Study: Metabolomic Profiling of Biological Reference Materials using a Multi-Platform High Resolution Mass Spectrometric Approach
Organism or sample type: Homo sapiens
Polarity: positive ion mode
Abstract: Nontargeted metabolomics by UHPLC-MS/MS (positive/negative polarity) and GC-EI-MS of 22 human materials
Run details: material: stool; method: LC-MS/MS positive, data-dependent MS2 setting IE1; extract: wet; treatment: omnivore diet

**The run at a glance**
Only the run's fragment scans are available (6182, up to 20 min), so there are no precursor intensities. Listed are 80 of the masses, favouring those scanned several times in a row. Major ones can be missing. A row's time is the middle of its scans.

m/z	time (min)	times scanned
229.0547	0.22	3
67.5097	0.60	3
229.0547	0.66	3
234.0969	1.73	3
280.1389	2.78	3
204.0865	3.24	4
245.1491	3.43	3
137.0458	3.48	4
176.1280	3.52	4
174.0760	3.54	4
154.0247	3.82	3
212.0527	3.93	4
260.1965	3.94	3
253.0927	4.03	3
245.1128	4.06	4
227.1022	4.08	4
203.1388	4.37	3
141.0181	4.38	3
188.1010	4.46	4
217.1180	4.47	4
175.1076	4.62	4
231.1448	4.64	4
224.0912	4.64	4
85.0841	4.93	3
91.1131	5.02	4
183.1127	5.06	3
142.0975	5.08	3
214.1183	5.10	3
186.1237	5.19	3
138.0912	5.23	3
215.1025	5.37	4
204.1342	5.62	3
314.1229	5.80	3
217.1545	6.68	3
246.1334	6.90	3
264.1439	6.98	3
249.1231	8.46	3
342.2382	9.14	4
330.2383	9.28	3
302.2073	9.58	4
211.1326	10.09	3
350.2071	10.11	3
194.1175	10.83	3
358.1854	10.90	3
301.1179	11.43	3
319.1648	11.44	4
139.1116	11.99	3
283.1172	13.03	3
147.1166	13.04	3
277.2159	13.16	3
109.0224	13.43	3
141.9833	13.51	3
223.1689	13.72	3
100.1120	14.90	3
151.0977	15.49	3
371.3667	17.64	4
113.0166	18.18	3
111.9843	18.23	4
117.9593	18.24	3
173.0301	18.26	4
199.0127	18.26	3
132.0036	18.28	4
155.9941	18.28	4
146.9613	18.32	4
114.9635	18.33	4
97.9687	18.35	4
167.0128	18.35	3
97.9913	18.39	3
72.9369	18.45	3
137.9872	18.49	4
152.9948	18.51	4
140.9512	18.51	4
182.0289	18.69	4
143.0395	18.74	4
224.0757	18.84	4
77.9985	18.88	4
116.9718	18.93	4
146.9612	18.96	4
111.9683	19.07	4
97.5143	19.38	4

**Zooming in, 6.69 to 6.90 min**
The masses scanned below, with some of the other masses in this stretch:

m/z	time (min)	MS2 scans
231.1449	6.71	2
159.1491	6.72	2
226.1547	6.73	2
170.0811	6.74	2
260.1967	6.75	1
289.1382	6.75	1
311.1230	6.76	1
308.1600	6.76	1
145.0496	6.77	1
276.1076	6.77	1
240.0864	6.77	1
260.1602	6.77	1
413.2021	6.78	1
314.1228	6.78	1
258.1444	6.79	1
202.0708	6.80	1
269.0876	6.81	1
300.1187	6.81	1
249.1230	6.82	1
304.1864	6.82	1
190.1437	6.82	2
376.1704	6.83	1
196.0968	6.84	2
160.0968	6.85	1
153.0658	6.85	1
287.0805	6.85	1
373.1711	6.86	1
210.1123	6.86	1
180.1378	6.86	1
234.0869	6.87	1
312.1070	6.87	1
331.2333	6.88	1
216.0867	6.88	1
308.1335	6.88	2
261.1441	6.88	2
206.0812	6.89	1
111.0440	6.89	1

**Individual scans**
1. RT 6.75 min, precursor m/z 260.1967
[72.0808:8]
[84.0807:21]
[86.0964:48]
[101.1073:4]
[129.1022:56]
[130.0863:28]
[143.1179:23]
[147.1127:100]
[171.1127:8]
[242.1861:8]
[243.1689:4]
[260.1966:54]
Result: Likely formula C12H25N3O3 ([M+H]+, ion C12H26N3O3+).
Annotated peaks: 260.1966 = C12H26N3O3+ (precursor); 242.1861 = C12H24N3O2+; 171.1127 = C8H15N2O2+; 147.1127 = C6H15N2O2+; 143.1179 = C7H15N2O+; 130.0863 = C6H12NO2+; 129.1022 = C6H13N2O+; 86.0964 = C5H12N+; 84.0807 = C5H10N+; 72.0808 = C4H10N+
Chance of each structure for C12H25N3O3 [M+H]+: isoleucyl-lysine, CCC(C)C(N)C(=O)NC(CCCCN)C(=O)O (0.20); leucyllysine, CC(C)CC(N)C(=O)NC(CCCCN)C(=O)O (0.12); something else (0.68)

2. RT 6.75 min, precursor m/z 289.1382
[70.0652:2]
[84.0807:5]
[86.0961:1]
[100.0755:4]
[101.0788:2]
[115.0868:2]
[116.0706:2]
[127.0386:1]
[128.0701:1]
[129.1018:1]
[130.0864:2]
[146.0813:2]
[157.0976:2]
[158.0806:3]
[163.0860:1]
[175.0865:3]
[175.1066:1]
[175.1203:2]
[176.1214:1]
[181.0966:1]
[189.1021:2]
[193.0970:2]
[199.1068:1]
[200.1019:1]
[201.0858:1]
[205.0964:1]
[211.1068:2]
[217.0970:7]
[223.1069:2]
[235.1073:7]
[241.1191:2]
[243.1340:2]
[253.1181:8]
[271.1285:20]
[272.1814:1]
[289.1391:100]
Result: Likely formula C12H20N2O6 ([M+H]+, ion C12H21N2O6+).
Annotated peaks: 289.1391 = C12H21N2O6+ (precursor); 271.1285 = C12H19N2O5+; 253.1181 = C12H17N2O4+; 243.1340 = C11H19N2O4+; 241.1191 = C11H17N2O4+; 235.1073 = C12H15N2O3+; 223.1069 = C11H15N2O3+; 217.0970 = C12H13N2O2+; 211.1068 = C10H15N2O3+; 205.0964 = C11H13N2O2+; 199.1068 = C9H15N2O3+; 193.0970 = C10H13N2O2+; 189.1021 = C11H13N2O+; 181.0966 = C9H13N2O2+; 175.0865 = C10H11N2O+; 163.0860 = C9H11N2O+; 158.0806 = C7H12NO3+; 157.0976 = C7H13N2O2+; 146.0813 = C6H12NO3+; 130.0864 = C6H12NO2+; 129.1018 = C6H13N2O+; 128.0701 = C6H10NO2+; 127.0386 = C6H7O3+; 116.0706 = C5H10NO2+; 115.0868 = C5H11N2O+; 100.0755 = C5H10NO+; 86.0961 = C5H12N+; 84.0807 = C5H10N+; 70.0652 = C4H8N+
Chance of each structure for C12H20N2O6 [M+H]+: 4-[6-(2,3,4-trihydroxybutyl)pyrazin-2-yl]butane-1,2,3-triol, OCC(O)C(O)Cc1cncc(CC(O)C(O)CO)n1 (0.08); 4-[5-(2,3,4-trihydroxybutyl)pyrazin-2-yl]butane-1,2,3-triol, OCC(O)C(O)Cc1cnc(CC(O)C(O)CO)cn1 (in silico) (0.06); 1-[5-(3,4-dihydroxybutyl)pyrazin-2-yl]butane-1,2,3,4-tetrol, OCC(O)CCc1cnc(C(O)C(O)C(O)CO)cn1 (0.05); something else (0.81)

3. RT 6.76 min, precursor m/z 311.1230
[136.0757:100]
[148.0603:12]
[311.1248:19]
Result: Tentatively tyrosylglutamic acid, NC(Cc1ccc(O)cc1)C(=O)NC(CCC(=O)O)C(=O)O or a related isomer (C14H18N2O6, [M+H]+). Likely class: Carboxylic acids and derivatives.
Annotated peaks: 311.1248 = C14H19N2O6+ (precursor); 148.0603 = C5H10NO4+; 136.0757 = C8H10NO+

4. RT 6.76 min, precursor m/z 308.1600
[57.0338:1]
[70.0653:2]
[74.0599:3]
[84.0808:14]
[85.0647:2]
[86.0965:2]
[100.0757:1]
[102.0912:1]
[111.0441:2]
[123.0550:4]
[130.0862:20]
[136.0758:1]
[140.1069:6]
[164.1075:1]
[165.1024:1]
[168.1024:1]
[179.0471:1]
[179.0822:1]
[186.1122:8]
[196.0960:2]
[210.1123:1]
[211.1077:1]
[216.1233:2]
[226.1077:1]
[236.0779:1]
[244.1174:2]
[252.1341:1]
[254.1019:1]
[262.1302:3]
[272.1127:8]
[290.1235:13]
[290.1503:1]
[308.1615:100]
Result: Best ion formula, uncertain: C15H22N3O4+.
Annotated peaks: 308.1615 = C15H22N3O4+ (precursor); 290.1503 = C15H20N3O3+; 262.1302 = C14H18N2O3+•; 252.1341 = C12H18N3O3+; 226.1077 = C11H16NO4+; 216.1233 = C10H18NO4+; 211.1077 = C10H15N2O3+; 210.1123 = C11H16NO3+; 196.0960 = C10H14NO3+; 186.1122 = C9H16NO3+; 168.1024 = C9H14NO2+; 164.1075 = C10H14NO+; 140.1069 = C8H14NO+; 130.0862 = C6H12NO2+; 123.0550 = C6H7N2O+; 111.0441 = C6H7O2+; 102.0912 = C5H12NO+; 100.0757 = C5H10NO+; 86.0965 = C5H12N+; 85.0647 = C5H9O+; 84.0808 = C5H10N+; 74.0599 = C3H8NO+; 70.0653 = C4H8N+; 57.0338 = C3H5O+

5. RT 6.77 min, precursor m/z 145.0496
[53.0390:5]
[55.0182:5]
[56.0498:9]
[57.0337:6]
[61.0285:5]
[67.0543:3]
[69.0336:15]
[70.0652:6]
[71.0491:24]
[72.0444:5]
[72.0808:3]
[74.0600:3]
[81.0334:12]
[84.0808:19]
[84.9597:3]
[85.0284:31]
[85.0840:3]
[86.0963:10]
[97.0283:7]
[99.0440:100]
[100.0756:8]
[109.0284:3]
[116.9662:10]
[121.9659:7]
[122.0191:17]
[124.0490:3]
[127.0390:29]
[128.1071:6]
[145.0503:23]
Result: Mass differences fit H2O to 127.0390, CH2O2 to 99.0440, C2H4O2 to 85.0284, C2H2O3 to 71.0491. Fragments with one fitting formula: 127.0390 C6H7O3+, 99.0440 C5H7O2+, 97.0283 C5H5O2+, 85.0284 C4H5O2+, 81.0334 C5H5O+, 72.0444 C3H6NO+, 71.0491 C4H7O+, 69.0336 C4H5O+, 57.0337 C3H5O+, 55.0182 C3H3O+, 53.0390 C4H5+.

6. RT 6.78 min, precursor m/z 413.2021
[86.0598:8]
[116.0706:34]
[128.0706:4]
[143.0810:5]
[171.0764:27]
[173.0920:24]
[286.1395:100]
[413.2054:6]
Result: Likely formula C18H28N4O7 ([M+H]+, ion C18H29N4O7+). This scan alone may not settle the call.
Annotated peaks: 413.2054 = C18H29N4O7+ (precursor); 286.1395 = C12H20N3O5+; 173.0920 = C7H13N2O3+; 171.0764 = C7H11N2O3+; 143.0810 = C6H11N2O2+; 128.0706 = C6H10NO2+; 116.0706 = C5H10NO2+; 86.0598 = C4H8NO+
Chance of each structure for C18H28N4O7 [M+H]+: CC(NC(=O)C1CCCN1C(=O)C(CCC(=O)O)NC(=O)C1CCCN1)C(=O)O (in silico) (0.12); something else (0.88)

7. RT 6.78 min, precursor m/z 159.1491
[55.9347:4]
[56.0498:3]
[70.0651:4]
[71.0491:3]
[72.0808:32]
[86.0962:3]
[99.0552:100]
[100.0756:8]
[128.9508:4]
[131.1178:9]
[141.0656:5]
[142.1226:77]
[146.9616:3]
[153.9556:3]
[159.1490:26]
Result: Likely formula C8H18N2O ([M+H]+, ion C8H19N2O+).
Annotated peaks: 159.1490 = C8H19N2O+ (precursor); 142.1226 = C8H16NO+; 131.1178 = C6H15N2O+; 100.0756 = C5H10NO+; 72.0808 = C4H10N+
Chance of each structure for C8H18N2O [M+H]+: N-isobutyrylputrescine, CC(C)C(=O)NCCCCN (0.21); 4-morpholin-4-ylbutan-1-amine, NCCCCN1CCOCC1 (0.12); something else (0.67)

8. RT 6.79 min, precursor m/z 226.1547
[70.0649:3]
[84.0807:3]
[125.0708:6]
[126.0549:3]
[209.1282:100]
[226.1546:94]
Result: Likely formula C11H19N3O2 ([M+H]+, ion C11H20N3O2+).
Annotated peaks: 226.1546 = C11H20N3O2+ (precursor); 209.1282 = C11H17N2O2+; 125.0708 = C6H9N2O+
Chance of each structure for C11H19N3O2 [M+H]+: NCCCCC1NC(=O)C2CCCN2C1=O (0.40); something else (0.60)

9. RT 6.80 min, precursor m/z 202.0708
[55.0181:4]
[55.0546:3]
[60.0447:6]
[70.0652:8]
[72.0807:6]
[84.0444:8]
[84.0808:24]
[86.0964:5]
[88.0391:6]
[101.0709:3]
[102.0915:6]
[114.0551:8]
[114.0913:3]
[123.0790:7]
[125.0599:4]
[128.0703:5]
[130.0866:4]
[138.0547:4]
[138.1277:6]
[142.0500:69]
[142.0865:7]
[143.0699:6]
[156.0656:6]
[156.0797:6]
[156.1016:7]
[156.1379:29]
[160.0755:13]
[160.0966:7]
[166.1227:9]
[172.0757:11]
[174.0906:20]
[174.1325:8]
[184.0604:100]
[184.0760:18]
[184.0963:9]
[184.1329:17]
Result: Likely formula C8H11NO5 ([M+H]+, ion C8H12NO5+).
Annotated peaks: 184.0604 = C8H10NO4+; 156.0656 = C7H10NO3+; 143.0699 = C7H11O3+; 142.0500 = C6H8NO3+; 138.0547 = C7H8NO2+; 130.0866 = C6H12NO2+; 128.0703 = C6H10NO2+; 125.0599 = C7H9O2+; 114.0551 = C5H8NO2+; 102.0915 = C5H12NO+; 88.0391 = C3H6NO2+; 86.0964 = C5H12N+; 84.0808 = C5H10N+; 84.0444 = C4H6NO+; 72.0807 = C4H10N+; 70.0652 = C4H8N+; 60.0447 = C2H6NO+

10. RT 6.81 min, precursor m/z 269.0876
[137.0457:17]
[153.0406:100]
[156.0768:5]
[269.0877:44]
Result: Likely formula C10H12N4O5 ([M+H]+, ion C10H13N4O5+).
Annotated peaks: 269.0877 = C10H13N4O5+ (precursor); 156.0768 = C6H10N3O2+; 153.0406 = C5H5N4O2+; 137.0457 = C5H5N4O+

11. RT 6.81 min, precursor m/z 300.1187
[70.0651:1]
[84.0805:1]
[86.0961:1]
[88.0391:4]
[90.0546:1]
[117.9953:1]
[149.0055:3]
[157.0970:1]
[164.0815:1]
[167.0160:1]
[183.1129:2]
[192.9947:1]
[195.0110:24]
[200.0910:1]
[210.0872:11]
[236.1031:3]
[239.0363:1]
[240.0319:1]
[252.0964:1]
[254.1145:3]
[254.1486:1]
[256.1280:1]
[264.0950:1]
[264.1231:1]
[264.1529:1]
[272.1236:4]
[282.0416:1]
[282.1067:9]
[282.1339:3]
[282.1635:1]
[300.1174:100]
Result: Mass differences fit CO to 272.1236, CH2O2 to 254.1145, CH2O2 + H2O to 236.1031. Fragments with one fitting formula: 88.0391 C3H6NO2+.

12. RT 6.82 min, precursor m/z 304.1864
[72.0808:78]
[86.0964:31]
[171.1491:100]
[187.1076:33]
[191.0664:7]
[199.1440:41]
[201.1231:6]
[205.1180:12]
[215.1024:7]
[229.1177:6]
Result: Tentatively Val-Val-Ser, CC(C)C(N)C(=O)NC(C(=O)NC(CO)C(=O)O)C(C)C or a related isomer (C13H25N3O5, [M+H]+).
Annotated peaks: 229.1177 = C10H17N2O4+; 215.1024 = C9H15N2O4+; 205.1180 = C8H17N2O4+; 201.1231 = C9H17N2O3+; 199.1440 = C10H19N2O2+; 191.0664 = C6H11N2O5+; 187.1076 = C8H15N2O3+; 171.1491 = C9H19N2O+; 86.0964 = C5H12N+; 72.0808 = C4H10N+

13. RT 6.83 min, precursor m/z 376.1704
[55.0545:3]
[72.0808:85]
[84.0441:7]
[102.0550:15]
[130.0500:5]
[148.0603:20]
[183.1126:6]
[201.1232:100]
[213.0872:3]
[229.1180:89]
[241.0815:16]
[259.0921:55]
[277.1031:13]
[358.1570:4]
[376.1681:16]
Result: Tentatively Val-Glu-Glu, CC(C)C(N)C(=O)NC(CCC(=O)O)C(=O)NC(CCC(=O)O)C(=O)O or a related isomer (C15H25N3O8, [M+H]+).
Annotated peaks: 376.1681 = C15H26N3O8+ (precursor); 277.1031 = C10H17N2O7+; 259.0921 = C10H15N2O6+; 241.0815 = C10H13N2O5+; 229.1180 = C10H17N2O4+; 201.1232 = C9H17N2O3+; 183.1126 = C9H15N2O2+; 148.0603 = C5H10NO4+; 130.0500 = C5H8NO3+; 102.0550 = C4H8NO2+; 84.0441 = C4H6NO+; 72.0808 = C4H10N+
Chance of each structure for C15H25N3O8 [M+H]+: Val-Glu-Glu, CC(C)C(N)C(=O)NC(CCC(=O)O)C(=O)NC(CCC(=O)O)C(=O)O (0.36); something else (0.64)

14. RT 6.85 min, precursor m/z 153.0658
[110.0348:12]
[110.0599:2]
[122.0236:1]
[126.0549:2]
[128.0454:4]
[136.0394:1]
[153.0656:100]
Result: The ion is C7H9N2O2+.

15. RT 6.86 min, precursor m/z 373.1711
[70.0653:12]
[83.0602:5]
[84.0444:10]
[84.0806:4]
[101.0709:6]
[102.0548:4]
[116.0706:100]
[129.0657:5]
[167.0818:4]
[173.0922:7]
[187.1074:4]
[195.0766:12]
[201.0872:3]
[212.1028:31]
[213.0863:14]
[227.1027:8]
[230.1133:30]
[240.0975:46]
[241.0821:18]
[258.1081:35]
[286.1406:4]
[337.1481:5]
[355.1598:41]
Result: Likely formula C15H24N4O7 ([M+H]+, ion C15H25N4O7+).
Annotated peaks: 355.1598 = C15H23N4O6+; 258.1081 = C10H16N3O5+; 241.0821 = C10H13N2O5+; 240.0975 = C10H14N3O4+; 230.1133 = C9H16N3O4+; 227.1027 = C10H15N2O4+; 213.0863 = C9H13N2O4+; 212.1028 = C9H14N3O3+; 195.0766 = C9H11N2O3+; 173.0922 = C7H13N2O3+; 129.0657 = C5H9N2O2+; 116.0706 = C5H10NO2+; 102.0548 = C4H8NO2+; 101.0709 = C4H9N2O+; 84.0806 = C5H10N+; 84.0444 = C4H6NO+; 83.0602 = C4H7N2+; 70.0653 = C4H8N+

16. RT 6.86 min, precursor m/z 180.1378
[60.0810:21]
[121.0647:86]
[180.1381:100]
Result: [M]+ of C11H18NO, probably Candicine, C[N+](C)(C)CCc1ccc(O)cc1.
Annotated peaks: 180.1381 = C11H18NO+ (precursor); 121.0647 = C8H9O+; 60.0810 = C3H10N+ protonated trimethylamine
Chance of each structure for C11H18NO [M]+: Candicine, C[N+](C)(C)CCc1ccc(O)cc1 (0.88); something else (0.12)

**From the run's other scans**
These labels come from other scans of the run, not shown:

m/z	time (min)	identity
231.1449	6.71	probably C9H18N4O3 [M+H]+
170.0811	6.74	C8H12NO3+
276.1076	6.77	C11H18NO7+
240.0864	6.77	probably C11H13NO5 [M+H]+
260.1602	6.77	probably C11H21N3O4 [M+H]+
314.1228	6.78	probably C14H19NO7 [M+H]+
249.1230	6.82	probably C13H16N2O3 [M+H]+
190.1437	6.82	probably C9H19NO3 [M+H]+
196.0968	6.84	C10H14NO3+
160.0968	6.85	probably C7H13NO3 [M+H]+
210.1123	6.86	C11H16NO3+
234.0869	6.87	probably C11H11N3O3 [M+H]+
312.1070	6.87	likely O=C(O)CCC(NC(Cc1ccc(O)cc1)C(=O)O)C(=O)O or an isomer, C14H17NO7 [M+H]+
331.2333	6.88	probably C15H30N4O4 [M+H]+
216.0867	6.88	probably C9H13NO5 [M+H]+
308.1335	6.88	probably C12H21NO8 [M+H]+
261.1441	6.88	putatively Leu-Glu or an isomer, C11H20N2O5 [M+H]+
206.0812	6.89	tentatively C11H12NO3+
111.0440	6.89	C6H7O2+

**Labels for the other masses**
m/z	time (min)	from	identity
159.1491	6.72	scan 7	probably C8H18N2O [M+H]+
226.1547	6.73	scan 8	probably C11H19N3O2 [M+H]+
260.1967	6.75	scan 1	probably C12H25N3O3 [M+H]+
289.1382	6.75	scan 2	probably C12H20N2O6 [M+H]+
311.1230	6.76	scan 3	tentatively tyrosylglutamic acid or an isomer, C14H18N2O6 [M+H]+
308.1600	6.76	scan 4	tentatively C15H22N3O4+
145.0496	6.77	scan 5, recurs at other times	not assigned (perhaps background, or a peak's tail)
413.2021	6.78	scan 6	probably C18H28N4O7 [M+H]+
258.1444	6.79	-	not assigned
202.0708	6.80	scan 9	probably C8H11NO5 [M+H]+
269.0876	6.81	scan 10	probably C10H12N4O5 [M+H]+
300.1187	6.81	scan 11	not assigned
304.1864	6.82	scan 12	tentatively Val-Val-Ser or an isomer, C13H25N3O5 [M+H]+
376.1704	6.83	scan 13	tentatively Val-Glu-Glu or an isomer, C15H25N3O8 [M+H]+
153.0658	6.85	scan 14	probably C7H9N2O2+
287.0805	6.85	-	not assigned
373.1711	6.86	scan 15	probably C15H24N4O7 [M+H]+
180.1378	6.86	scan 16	likely Candicine, C11H18NO [M]+